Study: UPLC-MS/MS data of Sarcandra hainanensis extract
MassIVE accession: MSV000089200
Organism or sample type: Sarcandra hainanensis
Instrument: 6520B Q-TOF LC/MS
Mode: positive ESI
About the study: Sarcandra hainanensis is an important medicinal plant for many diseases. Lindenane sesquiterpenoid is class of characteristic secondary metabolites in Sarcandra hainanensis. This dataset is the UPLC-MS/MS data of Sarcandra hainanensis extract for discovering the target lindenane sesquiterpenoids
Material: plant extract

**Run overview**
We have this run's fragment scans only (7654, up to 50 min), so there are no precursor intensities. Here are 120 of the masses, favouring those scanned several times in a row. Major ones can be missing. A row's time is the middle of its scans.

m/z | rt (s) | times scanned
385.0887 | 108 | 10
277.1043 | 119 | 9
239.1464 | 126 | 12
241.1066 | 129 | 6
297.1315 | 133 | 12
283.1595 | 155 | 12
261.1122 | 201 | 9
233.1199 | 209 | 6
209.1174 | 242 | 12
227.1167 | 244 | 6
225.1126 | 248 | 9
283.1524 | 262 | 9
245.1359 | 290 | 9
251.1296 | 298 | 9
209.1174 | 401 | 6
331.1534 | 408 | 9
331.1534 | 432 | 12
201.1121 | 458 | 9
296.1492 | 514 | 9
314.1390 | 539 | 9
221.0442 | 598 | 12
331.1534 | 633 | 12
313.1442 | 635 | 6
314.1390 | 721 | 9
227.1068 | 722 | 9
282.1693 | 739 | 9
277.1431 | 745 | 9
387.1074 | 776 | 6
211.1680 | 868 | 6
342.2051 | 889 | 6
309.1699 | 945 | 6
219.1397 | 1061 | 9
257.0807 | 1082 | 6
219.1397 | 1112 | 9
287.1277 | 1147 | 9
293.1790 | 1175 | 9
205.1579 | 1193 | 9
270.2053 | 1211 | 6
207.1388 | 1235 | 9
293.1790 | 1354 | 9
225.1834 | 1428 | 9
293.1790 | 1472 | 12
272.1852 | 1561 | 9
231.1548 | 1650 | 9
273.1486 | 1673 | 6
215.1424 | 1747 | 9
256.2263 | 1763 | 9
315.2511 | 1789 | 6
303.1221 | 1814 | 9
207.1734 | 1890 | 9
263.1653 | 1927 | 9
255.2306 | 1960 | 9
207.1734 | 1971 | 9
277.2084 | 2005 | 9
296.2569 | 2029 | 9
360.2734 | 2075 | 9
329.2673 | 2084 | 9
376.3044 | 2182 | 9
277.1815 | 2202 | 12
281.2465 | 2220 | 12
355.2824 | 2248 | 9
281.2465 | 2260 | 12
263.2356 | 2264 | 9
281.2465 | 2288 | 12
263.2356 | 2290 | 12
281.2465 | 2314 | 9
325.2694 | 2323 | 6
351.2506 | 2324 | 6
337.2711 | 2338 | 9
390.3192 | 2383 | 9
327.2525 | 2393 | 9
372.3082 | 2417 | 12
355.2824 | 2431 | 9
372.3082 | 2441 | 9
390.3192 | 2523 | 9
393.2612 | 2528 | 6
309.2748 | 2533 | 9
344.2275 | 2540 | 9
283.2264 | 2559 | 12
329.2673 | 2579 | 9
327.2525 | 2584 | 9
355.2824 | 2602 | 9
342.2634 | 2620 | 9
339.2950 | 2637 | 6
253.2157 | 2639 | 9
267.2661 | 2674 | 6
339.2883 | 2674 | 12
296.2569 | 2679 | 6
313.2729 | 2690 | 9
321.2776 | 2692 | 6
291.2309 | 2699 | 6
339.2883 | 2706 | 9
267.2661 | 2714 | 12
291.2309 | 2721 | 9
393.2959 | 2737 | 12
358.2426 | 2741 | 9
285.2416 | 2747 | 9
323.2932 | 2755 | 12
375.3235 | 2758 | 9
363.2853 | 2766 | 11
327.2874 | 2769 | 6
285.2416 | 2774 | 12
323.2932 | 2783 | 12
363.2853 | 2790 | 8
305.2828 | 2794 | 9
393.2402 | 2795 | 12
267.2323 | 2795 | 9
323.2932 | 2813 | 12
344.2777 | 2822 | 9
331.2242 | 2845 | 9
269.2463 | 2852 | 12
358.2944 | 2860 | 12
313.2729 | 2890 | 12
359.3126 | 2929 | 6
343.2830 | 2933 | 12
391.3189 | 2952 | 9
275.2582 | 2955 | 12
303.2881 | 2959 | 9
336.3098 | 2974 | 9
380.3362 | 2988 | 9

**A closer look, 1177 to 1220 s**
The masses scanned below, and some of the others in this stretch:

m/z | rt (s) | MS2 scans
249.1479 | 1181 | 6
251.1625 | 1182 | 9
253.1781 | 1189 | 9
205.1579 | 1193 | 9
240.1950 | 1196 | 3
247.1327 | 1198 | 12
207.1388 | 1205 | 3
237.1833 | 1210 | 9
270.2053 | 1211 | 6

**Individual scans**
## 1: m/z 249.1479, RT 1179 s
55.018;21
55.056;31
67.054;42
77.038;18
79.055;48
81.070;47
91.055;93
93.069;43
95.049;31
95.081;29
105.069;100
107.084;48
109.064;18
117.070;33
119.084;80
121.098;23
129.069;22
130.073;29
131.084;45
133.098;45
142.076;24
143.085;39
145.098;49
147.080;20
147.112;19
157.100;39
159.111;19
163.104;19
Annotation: Likely formula C15H20O3 ([M+H]+, ion C15H21O3+). Confidence 0.93.
Fragment ions: m/z 55.018 C3H3O+; m/z 67.054 C5H7+; m/z 77.038 C6H5+; m/z 79.055 C6H7+; m/z 81.070 C6H9+; m/z 91.055 C7H7+; m/z 93.069 C7H9+; m/z 95.049 C6H7O+; m/z 105.069 C8H9+; m/z 107.084 C8H11+; m/z 109.064 C7H9O+; m/z 117.070 C9H9+; m/z 119.084 C9H11+; m/z 143.085 C11H11+; m/z 147.080 C10H11O+; m/z 157.100 C12H13+ (C3H8O3 lost)

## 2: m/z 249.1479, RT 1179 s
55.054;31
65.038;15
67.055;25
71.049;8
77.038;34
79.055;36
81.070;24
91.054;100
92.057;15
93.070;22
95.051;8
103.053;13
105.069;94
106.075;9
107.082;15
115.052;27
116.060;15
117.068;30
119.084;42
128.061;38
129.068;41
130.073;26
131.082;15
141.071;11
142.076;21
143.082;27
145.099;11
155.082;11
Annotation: Likely formula C15H20O3 ([M+H]+, ion C15H21O3+). Confidence 0.95.
Fragment ions: m/z 55.054 C4H7+; m/z 65.038 C5H5+; m/z 67.055 C5H7+; m/z 71.049 C4H7O+; m/z 77.038 C6H5+; m/z 79.055 C6H7+; m/z 81.070 C6H9+; m/z 91.054 C7H7+; m/z 93.070 C7H9+; m/z 103.053 C8H7+; m/z 105.069 C8H9+; m/z 117.068 C9H9+; m/z 119.084 C9H11+

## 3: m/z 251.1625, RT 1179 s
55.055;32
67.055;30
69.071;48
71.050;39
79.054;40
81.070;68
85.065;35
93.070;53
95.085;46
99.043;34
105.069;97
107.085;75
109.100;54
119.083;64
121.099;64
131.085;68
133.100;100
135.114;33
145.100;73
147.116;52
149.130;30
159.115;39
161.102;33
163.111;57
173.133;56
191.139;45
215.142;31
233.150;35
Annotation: Level 3: related to the [M+H]+ ion of 7alpha-Hydroxydehydrocostus lactone, C=C1CCC2(O)C(=C)C(=O)OC2C2C(=C)CCC12, with +H4 (+4.0313 Da). Likely C15H22O3, observed as [M+H]+. Suggests four more hydrogens. The link is tentative.
Fragment ions: m/z 55.055 C4H7+; m/z 67.055 C5H7+; m/z 79.054 C6H7+; m/z 81.070 C6H9+; m/z 93.070 C7H9+; m/z 95.085 C7H11+; m/z 105.069 C8H9+; m/z 107.085 C8H11+; m/z 109.100 C8H13+; m/z 147.116 C11H15+; m/z 159.115 C12H15+ (C3H8O3 lost); m/z 163.111 C11H15O+ (C4H8O2 lost); m/z 173.133 C13H17+ (C2H6O3 lost); m/z 215.142 C15H19O+ (2 H2O lost)

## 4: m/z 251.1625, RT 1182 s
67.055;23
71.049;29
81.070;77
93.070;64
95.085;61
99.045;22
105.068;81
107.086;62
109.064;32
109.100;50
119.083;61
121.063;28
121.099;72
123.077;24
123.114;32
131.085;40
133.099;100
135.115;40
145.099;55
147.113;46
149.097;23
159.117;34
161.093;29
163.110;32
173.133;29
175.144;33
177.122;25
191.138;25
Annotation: Likely formula C15H22O3 ([M+H]+, ion C15H23O3+). Confidence 0.74.
Fragment ions: m/z 67.055 C5H7+; m/z 71.049 C4H7O+; m/z 81.070 C6H9+; m/z 93.070 C7H9+; m/z 95.085 C7H11+; m/z 105.068 C8H9+; m/z 107.086 C8H11+; m/z 109.064 C7H9O+; m/z 109.100 C8H13+; m/z 121.063 C8H9O+; m/z 135.115 C10H15+; m/z 159.117 C12H15+ (C3H8O3 lost); m/z 163.110 C11H15O+ (C4H8O2 lost); m/z 173.133 C13H17+ (C2H6O3 lost)

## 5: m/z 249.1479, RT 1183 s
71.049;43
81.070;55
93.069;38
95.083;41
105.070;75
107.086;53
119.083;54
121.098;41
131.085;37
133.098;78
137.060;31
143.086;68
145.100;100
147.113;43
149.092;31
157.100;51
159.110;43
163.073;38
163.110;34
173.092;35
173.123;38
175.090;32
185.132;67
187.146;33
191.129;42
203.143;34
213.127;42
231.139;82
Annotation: Composition C15H21O3+; not identified further. Confidence 1.00.
Possible structures for C15H20O3 [M+H]+ (probability): parthenolide, C=C1C(=O)OC2C1CCC(C)=CCCC1(C)OC21 7%; C=C1C(=O)OC2CC3(C)OC4(C)CCC3C4CC12 4%; something else 89%
Fragment ions: m/z 71.049 C4H7O+; m/z 81.070 C6H9+; m/z 93.069 C7H9+; m/z 105.070 C8H9+; m/z 107.086 C8H11+; m/z 137.060 C8H9O2+; m/z 143.086 C11H11+; m/z 157.100 C12H13+ (C3H8O3 lost); m/z 163.073 C10H11O2+ (C5H10O lost); m/z 163.110 C11H15O+ (C4H6O2 lost); m/z 185.132 C14H17+ (CH2O2 + H2O lost); m/z 187.146 C14H19+ (CH2O3 lost); m/z 203.143 C14H19O+ (CH2O2 lost); m/z 213.127 C15H17O+ (2 H2O lost); m/z 231.139 C15H19O2+ (H2O lost)

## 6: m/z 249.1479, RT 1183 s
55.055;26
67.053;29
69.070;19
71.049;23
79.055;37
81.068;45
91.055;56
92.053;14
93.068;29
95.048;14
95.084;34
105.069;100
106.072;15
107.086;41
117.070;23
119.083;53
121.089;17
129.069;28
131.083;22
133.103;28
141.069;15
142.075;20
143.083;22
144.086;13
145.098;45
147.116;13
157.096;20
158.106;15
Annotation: Likely formula C15H20O3 ([M+H]+, ion C15H21O3+). Confidence 0.93. Likely class: Prenol lipids.
Fragment ions: m/z 55.055 C4H7+; m/z 67.053 C5H7+; m/z 69.070 C5H9+; m/z 71.049 C4H7O+; m/z 79.055 C6H7+; m/z 81.068 C6H9+; m/z 91.055 C7H7+; m/z 93.068 C7H9+; m/z 95.048 C6H7O+; m/z 95.084 C7H11+; m/z 105.069 C8H9+; m/z 107.086 C8H11+; m/z 117.070 C9H9+; m/z 147.116 C11H15+

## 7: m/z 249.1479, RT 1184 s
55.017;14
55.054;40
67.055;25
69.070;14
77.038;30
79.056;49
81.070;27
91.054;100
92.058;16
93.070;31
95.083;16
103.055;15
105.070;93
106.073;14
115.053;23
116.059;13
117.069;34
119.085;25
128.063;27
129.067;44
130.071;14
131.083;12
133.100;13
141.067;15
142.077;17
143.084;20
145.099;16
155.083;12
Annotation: Likely formula C15H20O3 ([M+H]+, ion C15H21O3+). Confidence 0.95. Likely class: Prenol lipids.
Fragment ions: m/z 55.017 C3H3O+; m/z 55.054 C4H7+; m/z 67.055 C5H7+; m/z 69.070 C5H9+; m/z 77.038 C6H5+; m/z 81.070 C6H9+; m/z 91.054 C7H7+; m/z 93.070 C7H9+; m/z 103.055 C8H7+; m/z 105.070 C8H9+; m/z 115.053 C9H7+; m/z 117.069 C9H9+; m/z 119.085 C9H11+; m/z 143.084 C11H11+; m/z 155.083 C12H11+

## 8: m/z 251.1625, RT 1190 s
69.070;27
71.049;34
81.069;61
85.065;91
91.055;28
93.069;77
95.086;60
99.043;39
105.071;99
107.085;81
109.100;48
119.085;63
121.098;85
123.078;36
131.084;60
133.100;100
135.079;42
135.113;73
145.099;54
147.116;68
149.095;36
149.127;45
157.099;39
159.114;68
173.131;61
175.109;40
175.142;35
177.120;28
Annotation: Likely formula C15H22O3 ([M+H]+, ion C15H23O3+). Confidence 0.73.
Fragment ions: m/z 69.070 C5H9+; m/z 71.049 C4H7O+; m/z 81.069 C6H9+; m/z 85.065 C5H9O+; m/z 91.055 C7H7+; m/z 93.069 C7H9+; m/z 95.086 C7H11+; m/z 99.043 C5H7O2+; m/z 107.085 C8H11+; m/z 109.100 C8H13+; m/z 119.085 C9H11+; m/z 135.079 C9H11O+; m/z 147.116 C11H15+; m/z 149.095 C10H13O+; m/z 173.131 C13H17+ (C2H6O3 lost)

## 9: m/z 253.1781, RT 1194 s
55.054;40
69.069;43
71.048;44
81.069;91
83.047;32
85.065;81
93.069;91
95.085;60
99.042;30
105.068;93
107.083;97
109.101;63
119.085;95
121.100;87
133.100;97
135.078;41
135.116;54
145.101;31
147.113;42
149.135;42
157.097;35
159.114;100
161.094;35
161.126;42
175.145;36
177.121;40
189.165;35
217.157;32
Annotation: Composition C15H25O3+; not identified further. Confidence 1.00.
Fragment ions: m/z 55.054 C4H7+; m/z 69.069 C5H9+; m/z 71.048 C4H7O+; m/z 81.069 C6H9+; m/z 85.065 C5H9O+; m/z 93.069 C7H9+; m/z 95.085 C7H11+; m/z 99.042 C5H7O2+; m/z 105.068 C8H9+; m/z 107.083 C8H11+; m/z 109.101 C8H13+; m/z 119.085 C9H11+; m/z 135.116 C10H15+; m/z 217.157 C15H21O+ (2 H2O lost)

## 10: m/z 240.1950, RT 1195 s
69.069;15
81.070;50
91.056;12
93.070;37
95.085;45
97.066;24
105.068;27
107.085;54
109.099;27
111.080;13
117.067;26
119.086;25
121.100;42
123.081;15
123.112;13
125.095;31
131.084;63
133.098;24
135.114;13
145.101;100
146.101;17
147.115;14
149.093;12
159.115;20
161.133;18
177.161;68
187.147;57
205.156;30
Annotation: Composition C14H26NO2+; not identified further. Confidence 0.98.
Fragment ions: m/z 69.069 C5H9+; m/z 81.070 C6H9+; m/z 93.070 C7H9+; m/z 95.085 C7H11+; m/z 105.068 C8H9+; m/z 107.085 C8H11+; m/z 109.099 C8H13+; m/z 111.080 C7H11O+; m/z 119.086 C9H11+; m/z 123.081 C8H11O+; m/z 125.095 C8H13O+; m/z 147.115 C11H15+; m/z 159.115 C12H15+; m/z 161.133 C12H17+; m/z 177.161 C13H21+ (CH5NO2 lost); m/z 187.147 C14H19+ (2 H2O + NH3 lost)

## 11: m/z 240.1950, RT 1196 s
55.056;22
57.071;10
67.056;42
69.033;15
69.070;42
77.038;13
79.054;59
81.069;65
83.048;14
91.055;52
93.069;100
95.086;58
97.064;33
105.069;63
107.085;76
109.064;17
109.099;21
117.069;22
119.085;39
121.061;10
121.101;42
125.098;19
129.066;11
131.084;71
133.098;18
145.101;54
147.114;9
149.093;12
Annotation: Best ion formula, uncertain: C14H26NO2+. Confidence 0.78.
Fragment ions: m/z 57.071 C4H9+; m/z 69.033 C4H5O+; m/z 69.070 C5H9+; m/z 77.038 C6H5+; m/z 79.054 C6H7+; m/z 81.069 C6H9+; m/z 83.048 C5H7O+; m/z 91.055 C7H7+; m/z 93.069 C7H9+; m/z 95.086 C7H11+; m/z 97.064 C6H9O+; m/z 105.069 C8H9+; m/z 107.085 C8H11+; m/z 109.064 C7H9O+; m/z 117.069 C9H9+; m/z 119.085 C9H11+

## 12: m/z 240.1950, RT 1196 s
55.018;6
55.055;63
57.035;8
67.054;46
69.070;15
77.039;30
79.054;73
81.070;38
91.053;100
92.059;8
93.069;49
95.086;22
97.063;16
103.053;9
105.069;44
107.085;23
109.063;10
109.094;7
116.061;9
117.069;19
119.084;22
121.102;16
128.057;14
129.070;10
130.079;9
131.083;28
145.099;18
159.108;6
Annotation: Best ion formula, uncertain: C14H26NO2+. This scan alone may not settle the call. Confidence 0.76.
Fragment ions: m/z 55.018 C3H3O+; m/z 55.055 C4H7+; m/z 57.035 C3H5O+; m/z 67.054 C5H7+; m/z 69.070 C5H9+; m/z 77.039 C6H5+; m/z 79.054 C6H7+; m/z 81.070 C6H9+; m/z 91.053 C7H7+; m/z 93.069 C7H9+; m/z 95.086 C7H11+; m/z 97.063 C6H9O+; m/z 103.053 C8H7+; m/z 105.069 C8H9+; m/z 107.085 C8H11+; m/z 109.063 C7H9O+; m/z 117.069 C9H9+; m/z 119.084 C9H11+

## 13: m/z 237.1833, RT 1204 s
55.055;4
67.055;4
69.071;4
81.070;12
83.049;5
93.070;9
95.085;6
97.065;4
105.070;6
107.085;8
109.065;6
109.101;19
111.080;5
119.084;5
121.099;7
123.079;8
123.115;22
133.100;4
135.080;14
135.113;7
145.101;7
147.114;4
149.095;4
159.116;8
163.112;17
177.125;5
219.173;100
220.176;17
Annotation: Likely formula C15H24O2 ([M+H]+, ion C15H25O2+). Confidence 0.95. Likely class: Prenol lipids.
Possible structures for C15H24O2 [M+H]+ (probability): CC1=CC2C(CC1=O)C(C)CC(O)C2C(C)C 24%; Carissone, CC1=C2CC(C(C)(C)O)CCC2(C)CCC1=O 21%; 11-hydroxyeremophil-1(10)-en-2-one, CC1CC(=O)C=C2CCC(C(C)(C)O)CC21C 4%; CC1CC(=O)C2=C1CC(C(C)(C)O)CCC2C 3%; something else 48%
Fragment ions: m/z 55.055 C4H7+; m/z 67.055 C5H7+; m/z 81.070 C6H9+; m/z 83.049 C5H7O+; m/z 93.070 C7H9+; m/z 95.085 C7H11+; m/z 105.070 C8H9+; m/z 107.085 C8H11+; m/z 109.065 C7H9O+; m/z 109.101 C8H13+; m/z 111.080 C7H11O+; m/z 119.084 C9H11+; m/z 123.079 C8H11O+; m/z 123.115 C9H15+; m/z 135.080 C9H11O+; m/z 149.095 C10H13O+ (C5H12O lost); m/z 159.116 C12H15+; m/z 163.112 C11H15O+ (C4H10O lost); m/z 177.125 C12H17O+ (C3H8O lost); m/z 219.173 C15H23O+ (H2O lost)

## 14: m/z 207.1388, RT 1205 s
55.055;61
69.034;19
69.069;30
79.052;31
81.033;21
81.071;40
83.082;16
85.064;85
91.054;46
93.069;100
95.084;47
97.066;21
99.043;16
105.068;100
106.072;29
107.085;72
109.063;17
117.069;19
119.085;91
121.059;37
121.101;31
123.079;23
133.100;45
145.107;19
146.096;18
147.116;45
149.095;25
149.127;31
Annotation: Best ion formula, uncertain: C13H19O2+. Confidence 0.80.
Fragment ions: m/z 55.055 C4H7+; m/z 69.034 C4H5O+; m/z 69.069 C5H9+; m/z 81.033 C5H5O+; m/z 85.064 C5H9O+; m/z 91.054 C7H7+; m/z 93.069 C7H9+; m/z 95.084 C7H11+; m/z 99.043 C5H7O2+; m/z 107.085 C8H11+; m/z 109.063 C7H9O+ (C6H10O lost); m/z 117.069 C9H9+ (C4H10O2 lost); m/z 119.085 C9H11+ (C4H8O2 lost); m/z 123.079 C8H11O+ (C5H8O lost); m/z 147.116 C11H15+ (C2H4O2 lost); m/z 149.095 C10H13O+ (C3H6O lost)

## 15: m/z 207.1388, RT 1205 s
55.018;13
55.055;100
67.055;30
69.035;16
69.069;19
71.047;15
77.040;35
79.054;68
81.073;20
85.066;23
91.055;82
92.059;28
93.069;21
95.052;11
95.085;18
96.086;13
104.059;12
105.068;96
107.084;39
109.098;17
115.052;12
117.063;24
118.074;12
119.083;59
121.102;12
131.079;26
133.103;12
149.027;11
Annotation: Best ion formula, uncertain: C13H19O2+. This scan alone may not settle the call. Confidence 0.77.
Fragment ions: m/z 55.018 C3H3O+; m/z 55.055 C4H7+; m/z 67.055 C5H7+; m/z 69.069 C5H9+; m/z 79.054 C6H7+; m/z 91.055 C7H7+; m/z 93.069 C7H9+; m/z 95.085 C7H11+; m/z 105.068 C8H9+; m/z 107.084 C8H11+

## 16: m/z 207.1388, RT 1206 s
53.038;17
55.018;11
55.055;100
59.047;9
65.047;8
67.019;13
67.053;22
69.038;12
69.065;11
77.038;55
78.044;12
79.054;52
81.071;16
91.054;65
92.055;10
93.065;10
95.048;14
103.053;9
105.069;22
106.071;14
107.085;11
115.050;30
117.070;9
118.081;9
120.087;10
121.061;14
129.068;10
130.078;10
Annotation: Best ion formula, uncertain: C13H19O2+. Confidence 0.57.
Fragment ions: m/z 53.038 C4H5+; m/z 55.018 C3H3O+; m/z 55.055 C4H7+; m/z 67.053 C5H7+; m/z 77.038 C6H5+; m/z 79.054 C6H7+; m/z 81.071 C6H9+; m/z 91.054 C7H7+; m/z 95.048 C6H7O+; m/z 103.053 C8H7+; m/z 105.069 C8H9+; m/z 107.085 C8H11+; m/z 117.070 C9H9+ (C4H10O2 lost)

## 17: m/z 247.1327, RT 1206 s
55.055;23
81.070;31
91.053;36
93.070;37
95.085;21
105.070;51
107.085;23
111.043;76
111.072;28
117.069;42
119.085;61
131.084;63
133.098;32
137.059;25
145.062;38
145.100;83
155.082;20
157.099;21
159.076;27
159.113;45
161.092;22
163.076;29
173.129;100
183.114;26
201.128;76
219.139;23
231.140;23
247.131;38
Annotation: Composition C15H19O3+; not identified further. Confidence 1.00.
Fragment ions: m/z 55.055 C4H7+; m/z 81.070 C6H9+; m/z 91.053 C7H7+; m/z 93.070 C7H9+; m/z 95.085 C7H11+; m/z 105.070 C8H9+; m/z 107.085 C8H11+; m/z 111.043 C6H7O2+; m/z 117.069 C9H9+; m/z 119.085 C9H11+; m/z 137.059 C8H9O2+; m/z 157.099 C12H13+ (C3H6O3 lost); m/z 163.076 C10H11O2+ (C5H8O lost); m/z 183.114 C14H15+ (CH2O2 + H2O lost); m/z 201.128 C14H17O+ (CH2O2 lost); m/z 219.139 C14H19O2+ (CO lost); m/z 247.131 precursor

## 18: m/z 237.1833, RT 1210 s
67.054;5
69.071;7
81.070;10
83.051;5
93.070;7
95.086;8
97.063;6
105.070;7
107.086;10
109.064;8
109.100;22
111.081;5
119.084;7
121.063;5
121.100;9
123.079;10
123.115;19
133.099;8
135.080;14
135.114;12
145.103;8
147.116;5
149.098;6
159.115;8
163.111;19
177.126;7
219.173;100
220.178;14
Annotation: Likely formula C15H24O2 ([M+H]+, ion C15H25O2+). Confidence 0.94.
Possible structures for C15H24O2 [M+H]+ (probability): CC1=CC2C(CC1=O)C(C)CC(O)C2C(C)C 24%; Carissone, CC1=C2CC(C(C)(C)O)CCC2(C)CCC1=O 21%; 11-hydroxyeremophil-1(10)-en-2-one, CC1CC(=O)C=C2CCC(C(C)(C)O)CC21C 4%; CC1CC(=O)C2=C1CC(C(C)(C)O)CCC2C 3%; something else 48%
Fragment ions: m/z 67.054 C5H7+; m/z 69.071 C5H9+; m/z 81.070 C6H9+; m/z 93.070 C7H9+; m/z 95.086 C7H11+; m/z 97.063 C6H9O+; m/z 105.070 C8H9+; m/z 107.086 C8H11+; m/z 109.064 C7H9O+; m/z 109.100 C8H13+; m/z 111.081 C7H11O+; m/z 119.084 C9H11+; m/z 121.063 C8H9O+; m/z 123.079 C8H11O+; m/z 123.115 C9H15+; m/z 135.080 C9H11O+; m/z 147.116 C11H15+ (C4H10O2 lost); m/z 159.115 C12H15+; m/z 163.111 C11H15O+ (C4H10O lost); m/z 177.126 C12H17O+ (C3H8O lost); m/z 219.173 C15H23O+ (H2O lost)

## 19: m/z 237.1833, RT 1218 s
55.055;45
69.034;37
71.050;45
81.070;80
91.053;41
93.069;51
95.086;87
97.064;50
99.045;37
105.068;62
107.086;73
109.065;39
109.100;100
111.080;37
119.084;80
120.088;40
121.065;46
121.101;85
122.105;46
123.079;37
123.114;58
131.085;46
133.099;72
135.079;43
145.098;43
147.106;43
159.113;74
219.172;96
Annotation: Likely formula C15H24O2 ([M+H]+, ion C15H25O2+). Confidence 0.91.
Fragment ions: m/z 55.055 C4H7+; m/z 69.034 C4H5O+; m/z 71.050 C4H7O+; m/z 81.070 C6H9+; m/z 91.053 C7H7+; m/z 93.069 C7H9+; m/z 95.086 C7H11+; m/z 97.064 C6H9O+; m/z 105.068 C8H9+; m/z 107.086 C8H11+; m/z 109.065 C7H9O+; m/z 109.100 C8H13+; m/z 111.080 C7H11O+; m/z 119.084 C9H11+; m/z 121.065 C8H9O+; m/z 123.079 C8H11O+; m/z 135.079 C9H11O+; m/z 219.172 C15H23O+ (H2O lost)

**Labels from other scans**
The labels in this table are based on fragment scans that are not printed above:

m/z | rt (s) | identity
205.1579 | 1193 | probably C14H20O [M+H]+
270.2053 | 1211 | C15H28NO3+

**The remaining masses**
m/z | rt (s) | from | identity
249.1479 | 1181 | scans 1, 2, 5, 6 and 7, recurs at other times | probably C15H20O3 [M+H]+ (perhaps background, or a peak's tail)
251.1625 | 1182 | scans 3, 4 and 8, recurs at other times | probably C15H22O3 [M+H]+ (perhaps background, or a peak's tail)
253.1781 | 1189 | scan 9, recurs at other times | C15H25O3+ (perhaps background, or a peak's tail)
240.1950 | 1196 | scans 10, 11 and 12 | C14H26NO2+
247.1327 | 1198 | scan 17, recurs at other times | C15H19O3+ (perhaps background, or a peak's tail)
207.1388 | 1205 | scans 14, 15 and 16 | tentatively C13H19O2+
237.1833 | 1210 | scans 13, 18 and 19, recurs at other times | probably C15H24O2 [M+H]+ (perhaps background, or a peak's tail)